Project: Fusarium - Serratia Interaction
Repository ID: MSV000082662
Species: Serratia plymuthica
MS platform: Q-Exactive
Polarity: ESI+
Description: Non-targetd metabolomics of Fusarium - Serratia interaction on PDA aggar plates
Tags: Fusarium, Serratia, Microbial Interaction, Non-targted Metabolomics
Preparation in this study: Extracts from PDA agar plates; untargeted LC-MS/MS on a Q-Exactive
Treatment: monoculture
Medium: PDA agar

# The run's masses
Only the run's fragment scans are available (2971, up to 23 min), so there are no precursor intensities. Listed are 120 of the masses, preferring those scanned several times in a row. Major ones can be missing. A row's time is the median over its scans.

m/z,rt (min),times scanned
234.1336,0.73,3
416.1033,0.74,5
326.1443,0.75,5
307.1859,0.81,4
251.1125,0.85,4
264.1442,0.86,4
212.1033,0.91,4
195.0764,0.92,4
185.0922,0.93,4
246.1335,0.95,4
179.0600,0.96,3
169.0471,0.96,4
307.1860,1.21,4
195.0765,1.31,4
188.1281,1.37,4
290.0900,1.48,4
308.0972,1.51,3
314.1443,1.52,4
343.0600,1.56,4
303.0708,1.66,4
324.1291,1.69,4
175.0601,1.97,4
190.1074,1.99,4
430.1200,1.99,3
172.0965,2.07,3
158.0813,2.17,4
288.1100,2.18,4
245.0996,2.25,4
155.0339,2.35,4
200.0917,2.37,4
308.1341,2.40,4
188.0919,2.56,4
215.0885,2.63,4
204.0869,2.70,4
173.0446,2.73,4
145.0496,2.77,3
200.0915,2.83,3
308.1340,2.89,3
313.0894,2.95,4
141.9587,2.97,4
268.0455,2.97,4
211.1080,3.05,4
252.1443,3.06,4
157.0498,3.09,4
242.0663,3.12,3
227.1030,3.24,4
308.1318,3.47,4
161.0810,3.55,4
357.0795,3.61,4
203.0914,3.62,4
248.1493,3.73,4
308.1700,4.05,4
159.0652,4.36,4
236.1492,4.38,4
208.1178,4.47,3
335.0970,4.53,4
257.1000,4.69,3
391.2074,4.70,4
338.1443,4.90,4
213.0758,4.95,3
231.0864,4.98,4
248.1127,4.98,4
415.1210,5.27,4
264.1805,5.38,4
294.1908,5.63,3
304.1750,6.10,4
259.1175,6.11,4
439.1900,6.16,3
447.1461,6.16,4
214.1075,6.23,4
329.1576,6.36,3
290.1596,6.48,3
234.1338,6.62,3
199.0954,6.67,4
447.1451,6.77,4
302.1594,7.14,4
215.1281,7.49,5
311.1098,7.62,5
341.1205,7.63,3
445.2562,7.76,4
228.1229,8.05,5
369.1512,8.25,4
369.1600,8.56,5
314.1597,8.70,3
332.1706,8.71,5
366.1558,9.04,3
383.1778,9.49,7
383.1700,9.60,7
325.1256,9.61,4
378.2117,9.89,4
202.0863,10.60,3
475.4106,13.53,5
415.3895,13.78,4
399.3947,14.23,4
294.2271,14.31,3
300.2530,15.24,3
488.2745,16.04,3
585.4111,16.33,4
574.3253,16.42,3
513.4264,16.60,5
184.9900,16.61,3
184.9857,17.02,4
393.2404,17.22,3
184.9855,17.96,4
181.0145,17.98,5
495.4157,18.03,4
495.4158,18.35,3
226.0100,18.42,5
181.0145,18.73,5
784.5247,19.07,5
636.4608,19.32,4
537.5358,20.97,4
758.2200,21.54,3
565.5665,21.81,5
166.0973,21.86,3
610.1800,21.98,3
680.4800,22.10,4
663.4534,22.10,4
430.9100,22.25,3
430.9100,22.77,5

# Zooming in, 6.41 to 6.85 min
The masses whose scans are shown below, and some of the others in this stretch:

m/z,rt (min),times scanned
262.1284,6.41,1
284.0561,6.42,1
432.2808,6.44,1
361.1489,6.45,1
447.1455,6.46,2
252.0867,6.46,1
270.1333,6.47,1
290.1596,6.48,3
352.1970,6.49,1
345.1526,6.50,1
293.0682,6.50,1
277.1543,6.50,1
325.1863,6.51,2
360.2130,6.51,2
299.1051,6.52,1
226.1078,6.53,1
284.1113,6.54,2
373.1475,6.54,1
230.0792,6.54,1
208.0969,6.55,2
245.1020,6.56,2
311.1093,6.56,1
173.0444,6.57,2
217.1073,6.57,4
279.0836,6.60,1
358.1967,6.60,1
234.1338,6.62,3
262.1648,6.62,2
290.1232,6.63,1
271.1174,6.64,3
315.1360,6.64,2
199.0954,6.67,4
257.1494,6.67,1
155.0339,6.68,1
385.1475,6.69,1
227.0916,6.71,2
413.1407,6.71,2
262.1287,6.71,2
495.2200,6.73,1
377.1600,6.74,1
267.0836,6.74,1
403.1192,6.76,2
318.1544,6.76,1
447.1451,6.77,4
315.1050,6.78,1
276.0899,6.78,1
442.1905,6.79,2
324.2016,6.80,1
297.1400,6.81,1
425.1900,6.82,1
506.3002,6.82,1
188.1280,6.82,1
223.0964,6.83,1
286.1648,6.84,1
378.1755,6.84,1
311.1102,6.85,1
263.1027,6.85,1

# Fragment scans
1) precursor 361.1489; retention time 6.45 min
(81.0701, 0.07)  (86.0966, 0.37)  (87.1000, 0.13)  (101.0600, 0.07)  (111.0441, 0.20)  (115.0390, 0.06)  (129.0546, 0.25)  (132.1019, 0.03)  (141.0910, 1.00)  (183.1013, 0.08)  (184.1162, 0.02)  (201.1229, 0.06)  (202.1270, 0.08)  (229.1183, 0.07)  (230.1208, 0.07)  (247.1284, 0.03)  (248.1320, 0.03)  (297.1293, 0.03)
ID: Fragments with one fitting formula: 115.0390 C5H7O3+, 101.0600 C5H9O2+, 86.0966 C5H12N+, 81.0701 C6H9+. No confident formula. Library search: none.

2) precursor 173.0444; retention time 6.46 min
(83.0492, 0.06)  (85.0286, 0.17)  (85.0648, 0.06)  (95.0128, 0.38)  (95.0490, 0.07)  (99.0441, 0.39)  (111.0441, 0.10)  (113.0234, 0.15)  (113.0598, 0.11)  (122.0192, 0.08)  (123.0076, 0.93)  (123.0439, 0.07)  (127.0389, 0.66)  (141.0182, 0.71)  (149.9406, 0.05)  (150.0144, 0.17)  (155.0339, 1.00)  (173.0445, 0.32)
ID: The ion is C7H9O5+. (p = 1.00).
Annotated peaks:
173.0445 C7H9O5+ precursor
155.0339 C7H7O4+ loss of H2O
141.0182 C6H5O4+ loss of CH4O
127.0389 C6H7O3+ loss of CH2O2
113.0234 C5H5O3+ loss of C2H4O2
111.0441 C6H7O2+ loss of CH2O3
99.0441 C5H7O2+ loss of C2H2O3
95.0490 C6H7O+ loss of CH2O4
95.0128 C5H3O2+ loss of C2H6O3
85.0648 C5H9O+ loss of C2O4
85.0286 C4H5O2+ loss of C3H4O3
83.0492 C5H7O+ loss of C2H2O4

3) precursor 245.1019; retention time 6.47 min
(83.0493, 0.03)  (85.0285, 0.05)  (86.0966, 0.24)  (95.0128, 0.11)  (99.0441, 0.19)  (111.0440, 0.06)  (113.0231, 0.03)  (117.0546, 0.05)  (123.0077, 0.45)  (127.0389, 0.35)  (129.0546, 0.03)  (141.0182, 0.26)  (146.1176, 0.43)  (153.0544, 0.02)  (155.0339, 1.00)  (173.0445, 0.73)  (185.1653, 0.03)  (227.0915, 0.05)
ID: Losses from the precursor: C6H10O4 to 99.0441. Fragments with one fitting formula: 95.0128 C5H3O2+, 86.0966 C5H12N+. No confident formula. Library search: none.

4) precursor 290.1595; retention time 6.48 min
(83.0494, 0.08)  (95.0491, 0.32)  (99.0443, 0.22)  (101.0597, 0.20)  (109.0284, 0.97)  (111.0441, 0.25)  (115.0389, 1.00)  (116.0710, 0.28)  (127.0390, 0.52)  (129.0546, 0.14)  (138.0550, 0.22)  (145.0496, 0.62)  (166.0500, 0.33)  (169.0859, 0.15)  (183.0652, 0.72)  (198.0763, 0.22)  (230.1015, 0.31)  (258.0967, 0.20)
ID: Tentative composition C13H24NO6+. A better scan would help confirm this. (p = 0.76).
Annotated peaks:
230.1015 C10H16NO5+ loss of C3H8O
169.0859 C9H13O3+ loss of C4H11NO3
145.0496 C6H9O4+ loss of C7H15NO2
129.0546 C6H9O3+ loss of C7H15NO3
127.0390 C6H7O3+ loss of C7H17NO3
115.0389 C5H7O3+ loss of C8H17NO3
111.0441 C6H7O2+ loss of C7H17NO4
109.0284 C6H5O2+
101.0597 C5H9O2+ loss of C8H15NO4
99.0443 C5H7O2+ loss of C8H17NO4
95.0491 C6H7O+ loss of C7H17NO5
83.0494 C5H7O+

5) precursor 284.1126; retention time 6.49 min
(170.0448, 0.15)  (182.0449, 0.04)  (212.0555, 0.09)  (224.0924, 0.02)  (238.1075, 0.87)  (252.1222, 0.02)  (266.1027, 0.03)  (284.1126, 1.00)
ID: Likely formula C13H17NO6 ([M+H]+, ion C13H18NO6+). (p = 0.94). Likely class: Carboxylic acids and derivatives.
Possible structures for C13H17NO6 [M+H]+ (probability):
COc1coc(C(=O)NC(CC(C)C)C(=O)O)cc1=O (in silico) 0.10
none of these 0.90
Annotated peaks:
284.1126 C13H18NO6+ precursor
266.1027 C13H16NO5+ loss of H2O
238.1075 C12H16NO4+ loss of CH2O2
212.0555 C9H10NO5+ loss of C4H8O
182.0449 C8H8NO4+ loss of C5H10O2
170.0448 C7H8NO4+ loss of C6H10O2

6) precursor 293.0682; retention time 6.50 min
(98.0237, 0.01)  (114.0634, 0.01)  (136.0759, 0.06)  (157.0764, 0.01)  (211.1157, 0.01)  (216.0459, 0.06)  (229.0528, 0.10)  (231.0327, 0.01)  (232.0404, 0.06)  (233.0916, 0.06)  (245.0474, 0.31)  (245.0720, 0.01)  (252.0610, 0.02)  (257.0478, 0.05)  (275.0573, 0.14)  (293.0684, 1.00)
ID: Likely formula C14H13ClN2O3 ([M+H]+, ion C14H14ClN2O3+). (p = 0.81).
Annotated peaks:
293.0684 C14H14ClN2O3+ precursor
275.0573 C14H12ClN2O2+ loss of H2O
257.0478 C14H10ClN2O+ loss of 2 H2O
245.0474 C13H10ClN2O+ loss of CH4O2
233.0916 C12H13N2O3+ loss of C2HCl
232.0404 C12H9ClN2O+•
231.0327 C12H8ClN2O+ loss of C2H6O2
229.0528 C13H10ClN2+ loss of CH2O2 + H2O
216.0459 C12H9ClN2+•
136.0759 C8H10NO+ loss of C6H4ClNO2

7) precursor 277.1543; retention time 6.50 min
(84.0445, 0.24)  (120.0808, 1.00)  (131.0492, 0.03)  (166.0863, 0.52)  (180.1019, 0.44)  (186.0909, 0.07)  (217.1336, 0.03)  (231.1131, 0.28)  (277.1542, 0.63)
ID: Tentative composition C15H21N2O3+. (p = 0.80). Likely class: Carboxylic acids and derivatives.
Annotated peaks:
277.1542 C15H21N2O3+ precursor
231.1131 C13H15N2O2+ loss of C2H6O
186.0909 C12H12NO+ loss of C3H9NO2
180.1019 C10H14NO2+ loss of C5H7NO
166.0863 C9H12NO2+ loss of C6H9NO
120.0808 C8H10N+ loss of C7H11NO3
84.0445 C4H6NO+ loss of C11H15NO2

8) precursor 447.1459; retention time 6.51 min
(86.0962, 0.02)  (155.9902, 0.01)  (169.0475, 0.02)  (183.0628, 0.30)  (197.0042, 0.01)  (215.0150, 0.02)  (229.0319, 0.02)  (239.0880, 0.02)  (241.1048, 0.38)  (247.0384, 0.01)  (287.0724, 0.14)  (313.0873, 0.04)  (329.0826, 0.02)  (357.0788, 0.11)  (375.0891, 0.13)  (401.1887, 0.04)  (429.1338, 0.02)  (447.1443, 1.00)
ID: No confident formula. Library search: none.

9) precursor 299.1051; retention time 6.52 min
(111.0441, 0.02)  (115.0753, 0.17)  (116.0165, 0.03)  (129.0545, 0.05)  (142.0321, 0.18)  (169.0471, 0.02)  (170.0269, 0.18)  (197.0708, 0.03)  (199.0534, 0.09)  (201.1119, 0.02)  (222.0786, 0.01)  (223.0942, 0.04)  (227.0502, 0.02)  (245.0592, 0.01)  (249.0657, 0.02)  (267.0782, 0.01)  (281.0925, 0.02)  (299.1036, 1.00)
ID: Formula candidates: C13H19N2O4S+ 0.17. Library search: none.

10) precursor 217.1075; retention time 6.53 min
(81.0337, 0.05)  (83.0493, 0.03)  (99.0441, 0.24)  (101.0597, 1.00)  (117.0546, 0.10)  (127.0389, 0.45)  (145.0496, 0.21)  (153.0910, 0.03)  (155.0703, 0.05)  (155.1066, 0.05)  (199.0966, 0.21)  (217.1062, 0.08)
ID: Tentative composition C10H17O5+. (p = 0.51).
Annotated peaks:
217.1062 C10H17O5+ precursor
199.0966 C10H15O4+ loss of H2O
155.1066 C9H15O2+ loss of CH2O3
155.0703 C8H11O3+ loss of C2H6O2
145.0496 C6H9O4+ loss of C4H8O
127.0389 C6H7O3+ loss of C4H10O2
117.0546 C5H9O3+ loss of C5H8O2
101.0597 C5H9O2+ loss of C5H8O3
99.0441 C5H7O2+ loss of C5H10O3
81.0337 C5H5O+ loss of C5H12O4

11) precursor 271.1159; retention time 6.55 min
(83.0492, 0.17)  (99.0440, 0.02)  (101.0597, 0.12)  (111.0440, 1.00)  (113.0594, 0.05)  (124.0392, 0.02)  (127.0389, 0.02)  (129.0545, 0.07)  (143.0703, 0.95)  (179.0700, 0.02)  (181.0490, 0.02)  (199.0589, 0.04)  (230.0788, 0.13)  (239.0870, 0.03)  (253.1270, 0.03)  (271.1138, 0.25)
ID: Tentative composition C13H19O6+. (p = 0.68).
Annotated peaks:
230.0788 C10H14O6+•
143.0703 C7H11O3+ loss of C6H8O3
129.0545 C6H9O3+ loss of C7H10O3
113.0594 C6H9O2+ loss of C7H10O4
111.0440 C6H7O2+ loss of C7H12O4
101.0597 C5H9O2+ loss of C8H10O4
83.0492 C5H7O+ loss of C8H12O5

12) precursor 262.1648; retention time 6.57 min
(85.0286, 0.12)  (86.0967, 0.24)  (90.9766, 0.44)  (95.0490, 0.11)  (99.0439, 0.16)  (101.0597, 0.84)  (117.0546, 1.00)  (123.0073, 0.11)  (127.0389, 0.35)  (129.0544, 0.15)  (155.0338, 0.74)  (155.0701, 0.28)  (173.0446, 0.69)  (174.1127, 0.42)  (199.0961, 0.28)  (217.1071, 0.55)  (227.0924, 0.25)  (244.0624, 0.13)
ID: Tentative composition C12H24NO5+. (p = 0.65).
Annotated peaks:
217.1071 C10H17O5+ loss of C2H7N
199.0961 C10H15O4+
174.1127 C8H16NO3+ loss of C4H8O2
129.0544 C6H9O3+ loss of C6H15NO2
127.0389 C6H7O3+
117.0546 C5H9O3+ loss of C7H15NO2
101.0597 C5H9O2+ loss of C7H15NO3
99.0439 C5H7O2+ loss of C7H17NO3
95.0490 C6H7O+
86.0967 C5H12N+ loss of C7H12O5
85.0286 C4H5O2+ loss of C8H19NO3

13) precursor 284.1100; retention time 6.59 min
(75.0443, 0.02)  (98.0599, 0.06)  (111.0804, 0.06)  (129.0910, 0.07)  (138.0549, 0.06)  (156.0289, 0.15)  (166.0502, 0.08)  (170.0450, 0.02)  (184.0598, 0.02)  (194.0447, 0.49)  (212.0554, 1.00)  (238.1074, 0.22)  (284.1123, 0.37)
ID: The ion is C11H19NNaO6+. Another ion of the same compound would help confirm this.

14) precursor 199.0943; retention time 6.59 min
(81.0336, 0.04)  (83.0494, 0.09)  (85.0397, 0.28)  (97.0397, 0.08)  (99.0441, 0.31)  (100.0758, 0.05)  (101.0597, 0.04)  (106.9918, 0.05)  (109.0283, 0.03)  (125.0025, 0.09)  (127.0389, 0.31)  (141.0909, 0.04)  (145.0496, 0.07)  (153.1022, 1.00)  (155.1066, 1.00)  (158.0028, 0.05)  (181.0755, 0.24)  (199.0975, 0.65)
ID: No confident formula. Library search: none.

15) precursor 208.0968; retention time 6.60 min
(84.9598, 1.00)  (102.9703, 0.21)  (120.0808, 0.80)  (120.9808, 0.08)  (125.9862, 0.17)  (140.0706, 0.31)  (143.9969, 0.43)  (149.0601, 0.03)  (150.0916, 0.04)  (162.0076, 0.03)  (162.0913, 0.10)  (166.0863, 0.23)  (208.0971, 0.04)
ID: C11H13NO3, seen as [M+H]+; assigned to N-acetylphenylalanine, CC(=O)NC(Cc1ccccc1)C(=O)O. Some main peaks are unassigned, so the spectrum may be mixed.

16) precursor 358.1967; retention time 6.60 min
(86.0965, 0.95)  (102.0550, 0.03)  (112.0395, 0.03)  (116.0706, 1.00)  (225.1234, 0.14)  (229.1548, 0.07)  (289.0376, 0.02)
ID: Likely formula C16H27N3O6 ([M+H]+, ion C16H28N3O6+). (p = 0.97). Likely class: Carboxylic acids and derivatives.
Possible structures for C16H27N3O6 [M+H]+ (probability):
CCC(C)C(NC(=O)C(CO)NC(C)=O)C(=O)N1CCCC1C(=O)O (in silico) 0.12
none of these 0.88
Annotated peaks:
229.1548 C11H21N2O3+ loss of C5H7NO3
225.1234 C11H17N2O3+ loss of C5H11NO3
116.0706 C5H10NO2+
86.0965 C5H12N+

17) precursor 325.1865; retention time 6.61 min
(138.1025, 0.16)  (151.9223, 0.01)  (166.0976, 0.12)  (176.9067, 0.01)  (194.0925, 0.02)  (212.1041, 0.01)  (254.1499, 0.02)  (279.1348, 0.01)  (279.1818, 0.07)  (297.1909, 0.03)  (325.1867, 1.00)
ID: Likely formula C15H24N4O4 ([M+H]+, ion C15H25N4O4+). (p = 0.79). Likely class: Carboxylic acids and derivatives.
Annotated peaks:
325.1867 C15H25N4O4+ precursor
297.1909 C14H25N4O3+ loss of CO
279.1818 C14H23N4O2+ loss of CH2O2
279.1348 C14H19N2O4+ loss of CH6N2
254.1499 C12H20N3O3+ loss of C3H5NO
194.0925 C9H12N3O2+ loss of C6H13NO2
166.0976 C8H12N3O+ loss of C7H13NO3
138.1025 C7H12N3+ loss of C8H13NO4

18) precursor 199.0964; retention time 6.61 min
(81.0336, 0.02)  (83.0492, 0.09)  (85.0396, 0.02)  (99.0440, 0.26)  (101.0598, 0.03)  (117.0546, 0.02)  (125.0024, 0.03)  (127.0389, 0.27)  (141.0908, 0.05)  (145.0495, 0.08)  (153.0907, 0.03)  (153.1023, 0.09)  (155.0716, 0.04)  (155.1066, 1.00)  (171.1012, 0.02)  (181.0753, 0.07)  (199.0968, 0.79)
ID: Level 3: related to the [M+H]+ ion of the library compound, Cc1oc(CC(C)C)cc1C(=O)O, with +O (+15.9949 Da). So [M+H]+ of C10H14O4. The scaffold is a hypothesis.
Annotated peaks:
199.0968 C10H15O4+ precursor
171.1012 C9H15O3+ loss of CO
155.1066 C9H15O2+ loss of CO2
153.0907 C9H13O2+ loss of CH2O2
127.0389 C6H7O3+ loss of C4H8O
99.0440 C5H7O2+ loss of C5H8O2
83.0492 C5H7O+ loss of C5H8O3

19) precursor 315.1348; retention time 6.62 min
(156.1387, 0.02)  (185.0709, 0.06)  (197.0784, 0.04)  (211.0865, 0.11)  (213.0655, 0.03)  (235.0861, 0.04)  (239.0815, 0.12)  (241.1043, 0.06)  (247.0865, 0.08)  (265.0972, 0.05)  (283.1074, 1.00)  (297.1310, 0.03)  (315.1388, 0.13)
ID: Likely formula C17H18N2O4 ([M+H]+, ion C17H19N2O4+). (p = 0.98). Likely class: Harmala alkaloids.
Possible structures for C17H18N2O4 [M+H]+ (probability):
COC(CC(=O)c1nccc2c1[nH]c1ccccc12)C(O)CO (in silico) 0.18
none of these 0.82
Annotated peaks:
283.1074 C16H15N2O3+ loss of CH4O
265.0972 C16H13N2O2+
247.0865 C16H11N2O+
239.0815 C14H11N2O2+ loss of C3H8O2
235.0861 C15H11N2O+
211.0865 C13H11N2O+ loss of C4H8O3
185.0709 C11H9N2O+ loss of C6H10O3

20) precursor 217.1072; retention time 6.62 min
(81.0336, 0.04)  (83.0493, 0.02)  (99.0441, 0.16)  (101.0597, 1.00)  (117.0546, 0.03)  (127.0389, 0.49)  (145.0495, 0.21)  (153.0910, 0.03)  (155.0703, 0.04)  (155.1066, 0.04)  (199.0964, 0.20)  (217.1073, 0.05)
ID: Tentative composition C10H17O5+. (p = 0.51).
Annotated peaks:
217.1073 C10H17O5+ precursor
199.0964 C10H15O4+ loss of H2O
145.0495 C6H9O4+ loss of C4H8O
127.0389 C6H7O3+ loss of C4H10O2
101.0597 C5H9O2+ loss of C5H8O3
99.0441 C5H7O2+ loss of C5H10O3
81.0336 C5H5O+ loss of C5H12O4

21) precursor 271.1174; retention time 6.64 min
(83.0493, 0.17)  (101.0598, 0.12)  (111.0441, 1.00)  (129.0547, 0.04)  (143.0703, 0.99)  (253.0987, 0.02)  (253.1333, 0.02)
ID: Tentative composition C13H19O6+. (p = 0.68).
Annotated peaks:
143.0703 C7H11O3+ loss of C6H8O3
111.0441 C6H7O2+ loss of C7H12O4
101.0598 C5H9O2+ loss of C8H10O4
83.0493 C5H7O+ loss of C8H12O5

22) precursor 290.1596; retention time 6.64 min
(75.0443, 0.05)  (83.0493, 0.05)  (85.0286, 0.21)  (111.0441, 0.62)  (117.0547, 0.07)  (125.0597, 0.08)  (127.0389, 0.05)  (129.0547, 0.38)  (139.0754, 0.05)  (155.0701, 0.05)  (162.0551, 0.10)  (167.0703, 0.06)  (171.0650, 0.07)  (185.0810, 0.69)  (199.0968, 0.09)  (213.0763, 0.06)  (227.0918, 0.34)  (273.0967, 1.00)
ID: Likely formula C13H20O6 ([M+NH4]+, ion C13H24NO6+). (p = 0.79).
Annotated peaks:
227.0918 C11H15O5+
213.0763 C10H13O5+
199.0968 C10H15O4+ loss of C3H9NO2
185.0810 C9H13O4+ loss of C4H11NO2
171.0650 C8H11O4+ loss of C5H13NO2
155.0701 C8H11O3+ loss of C5H13NO3
139.0754 C8H11O2+ loss of C5H13NO4
129.0547 C6H9O3+ loss of C7H15NO3
127.0389 C6H7O3+ loss of C7H17NO3
125.0597 C7H9O2+ loss of C6H15NO4
117.0547 C5H9O3+ loss of C8H15NO3
111.0441 C6H7O2+ loss of C7H17NO4
85.0286 C4H5O2+
83.0493 C5H7O+
75.0443 C3H7O2+

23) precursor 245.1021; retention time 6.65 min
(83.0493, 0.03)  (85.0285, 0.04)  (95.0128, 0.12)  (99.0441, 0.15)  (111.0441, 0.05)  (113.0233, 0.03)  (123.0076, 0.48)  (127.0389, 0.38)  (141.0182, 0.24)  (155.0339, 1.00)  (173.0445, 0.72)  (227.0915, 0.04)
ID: Likely formula C11H16O6 ([M+H]+, ion C11H17O6+). (p = 0.84).
Annotated peaks:
227.0915 C11H15O5+ loss of H2O
173.0445 C7H9O5+ loss of C4H8O
155.0339 C7H7O4+ loss of C4H10O2
141.0182 C6H5O4+ loss of C5H12O2
127.0389 C6H7O3+ loss of C5H10O3
111.0441 C6H7O2+ loss of C5H10O4
99.0441 C5H7O2+ loss of C6H10O4
95.0128 C5H3O2+ loss of C6H14O4
85.0285 C4H5O2+ loss of C7H12O4

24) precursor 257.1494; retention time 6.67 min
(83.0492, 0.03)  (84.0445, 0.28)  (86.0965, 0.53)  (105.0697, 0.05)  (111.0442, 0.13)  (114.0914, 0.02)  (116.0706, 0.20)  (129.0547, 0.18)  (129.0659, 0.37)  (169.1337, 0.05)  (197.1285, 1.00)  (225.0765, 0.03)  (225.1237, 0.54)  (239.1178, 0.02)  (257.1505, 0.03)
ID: Likely formula C12H20N2O4 ([M+H]+, ion C12H21N2O4+). (p = 0.97).
Annotated peaks:
257.1505 C12H21N2O4+ precursor
225.1237 C11H17N2O3+ loss of CH4O
197.1285 C10H17N2O2+ loss of C2H4O2
169.1337 C9H17N2O+ loss of C3H4O3
129.0659 C5H9N2O2+ loss of C7H12O2
129.0547 C6H9O3+ loss of C6H12N2O
116.0706 C5H10NO2+ loss of C7H11NO2
111.0442 C6H7O2+ loss of C6H14N2O2
105.0697 C8H9+ loss of C4H12N2O4
86.0965 C5H12N+ loss of C7H9NO4
84.0445 C4H6NO+ loss of C8H15NO3

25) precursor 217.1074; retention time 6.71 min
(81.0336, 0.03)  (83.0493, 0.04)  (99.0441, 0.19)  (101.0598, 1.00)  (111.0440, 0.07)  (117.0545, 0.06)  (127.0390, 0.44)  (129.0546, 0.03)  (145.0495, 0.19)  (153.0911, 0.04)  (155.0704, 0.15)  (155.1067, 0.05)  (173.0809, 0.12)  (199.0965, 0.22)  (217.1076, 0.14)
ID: Tentative composition C10H17O5+. (p = 0.51).
Annotated peaks:
217.1076 C10H17O5+ precursor
199.0965 C10H15O4+ loss of H2O
173.0809 C8H13O4+ loss of C2H4O
155.1067 C9H15O2+ loss of CH2O3
155.0704 C8H11O3+ loss of C2H6O2
145.0495 C6H9O4+ loss of C4H8O
127.0390 C6H7O3+ loss of C4H10O2
117.0545 C5H9O3+ loss of C5H8O2
111.0440 C6H7O2+ loss of C4H10O3
101.0598 C5H9O2+ loss of C5H8O3
99.0441 C5H7O2+ loss of C5H10O3
83.0493 C5H7O+ loss of C5H10O4

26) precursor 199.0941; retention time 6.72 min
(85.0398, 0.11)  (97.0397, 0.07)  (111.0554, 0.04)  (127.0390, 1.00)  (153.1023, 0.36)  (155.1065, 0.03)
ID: Tentative composition C8H16NaO4+.

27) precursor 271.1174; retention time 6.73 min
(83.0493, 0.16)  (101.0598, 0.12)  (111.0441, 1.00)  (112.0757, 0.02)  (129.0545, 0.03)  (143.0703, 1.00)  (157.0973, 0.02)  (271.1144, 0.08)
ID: Tentative composition C13H19O6+. (p = 0.68).
Annotated peaks:
143.0703 C7H11O3+ loss of C6H8O3
111.0441 C6H7O2+ loss of C7H12O4
101.0598 C5H9O2+ loss of C8H10O4
83.0493 C5H7O+ loss of C8H12O5

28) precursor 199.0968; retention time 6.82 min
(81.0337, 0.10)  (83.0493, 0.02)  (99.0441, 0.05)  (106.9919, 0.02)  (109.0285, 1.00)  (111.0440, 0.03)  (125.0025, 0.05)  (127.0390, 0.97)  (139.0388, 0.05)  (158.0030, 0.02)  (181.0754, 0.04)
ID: Tentative composition C10H15O4+. (p = 0.72).
Annotated peaks:
139.0388 C7H7O3+ loss of C3H8O
127.0390 C6H7O3+ loss of C4H8O
109.0285 C6H5O2+ loss of C4H10O2
99.0441 C5H7O2+ loss of C5H8O2
81.0337 C5H5O+ loss of C5H10O3

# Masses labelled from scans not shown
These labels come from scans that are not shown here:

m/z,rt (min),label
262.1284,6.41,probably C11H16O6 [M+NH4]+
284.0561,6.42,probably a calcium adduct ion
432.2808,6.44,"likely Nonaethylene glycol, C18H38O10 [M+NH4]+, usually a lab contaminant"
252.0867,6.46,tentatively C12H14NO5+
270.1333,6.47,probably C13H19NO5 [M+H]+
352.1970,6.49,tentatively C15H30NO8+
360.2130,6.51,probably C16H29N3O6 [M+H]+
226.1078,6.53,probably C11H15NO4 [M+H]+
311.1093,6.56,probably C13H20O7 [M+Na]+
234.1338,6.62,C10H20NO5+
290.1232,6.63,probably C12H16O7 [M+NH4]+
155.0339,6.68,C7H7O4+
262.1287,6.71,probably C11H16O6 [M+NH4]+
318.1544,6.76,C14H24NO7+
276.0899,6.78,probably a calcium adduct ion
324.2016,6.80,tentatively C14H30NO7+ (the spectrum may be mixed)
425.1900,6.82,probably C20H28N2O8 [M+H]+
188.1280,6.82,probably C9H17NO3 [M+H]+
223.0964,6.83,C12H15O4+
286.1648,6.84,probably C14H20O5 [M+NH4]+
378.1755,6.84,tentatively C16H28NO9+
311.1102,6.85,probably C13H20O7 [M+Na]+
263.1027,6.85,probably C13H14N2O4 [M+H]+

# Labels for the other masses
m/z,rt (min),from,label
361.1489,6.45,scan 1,unassigned
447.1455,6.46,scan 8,unassigned
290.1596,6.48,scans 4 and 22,probably C13H20O6 [M+NH4]+
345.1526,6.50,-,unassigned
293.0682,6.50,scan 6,probably C14H13ClN2O3 [M+H]+
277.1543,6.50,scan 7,tentatively C15H21N2O3+
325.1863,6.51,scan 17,probably C15H24N4O4 [M+H]+
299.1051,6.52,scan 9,unassigned
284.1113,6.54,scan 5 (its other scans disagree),probably C13H17NO6 [M+H]+
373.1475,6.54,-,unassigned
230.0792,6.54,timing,probably [M+Na]+ of the molecule that gives 208.0969 (likely N-acetylphenylalanine)
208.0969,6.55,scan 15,"likely N-acetylphenylalanine, C11H13NO3 [M+H]+ (the spectrum may be mixed)"
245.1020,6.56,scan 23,probably C11H16O6 [M+H]+
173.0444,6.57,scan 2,C7H9O5+
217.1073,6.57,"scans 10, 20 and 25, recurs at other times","tentatively C10H17O5+ (perhaps background, or a peak's tail)"
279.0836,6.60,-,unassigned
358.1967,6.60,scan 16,probably C16H27N3O6 [M+H]+
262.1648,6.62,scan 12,tentatively C12H24NO5+
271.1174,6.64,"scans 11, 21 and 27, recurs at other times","tentatively C13H19O6+ (perhaps background, or a peak's tail)"
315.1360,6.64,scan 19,probably C17H18N2O4 [M+H]+
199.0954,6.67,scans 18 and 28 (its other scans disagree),probably C10H14O4 [M+H]+
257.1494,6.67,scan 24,probably C12H20N2O4 [M+H]+
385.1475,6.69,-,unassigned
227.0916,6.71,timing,probably [M+H-H2O]+ of the molecule that gives 262.1287 (C11H16O6)
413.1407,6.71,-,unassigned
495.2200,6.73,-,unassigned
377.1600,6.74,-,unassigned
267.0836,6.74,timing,probably [M+Na]+ of the molecule that gives 262.1287 (C11H16O6)
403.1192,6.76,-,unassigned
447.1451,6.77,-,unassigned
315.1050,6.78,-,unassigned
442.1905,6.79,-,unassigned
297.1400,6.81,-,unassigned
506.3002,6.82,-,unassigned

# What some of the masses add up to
- At 6.55 min, 2 masses probably come from one molecule, likely N-acetylphenylalanine (C11H13NO3): 208.0969 [M+H]+ and 230.0792 [M+Na]+.
- At 6.71 min, 3 masses probably come from one molecule, C11H16O6: 262.1287 [M+NH4]+, 267.0836 [M+Na]+ and 227.0916 [M+H-H2O]+.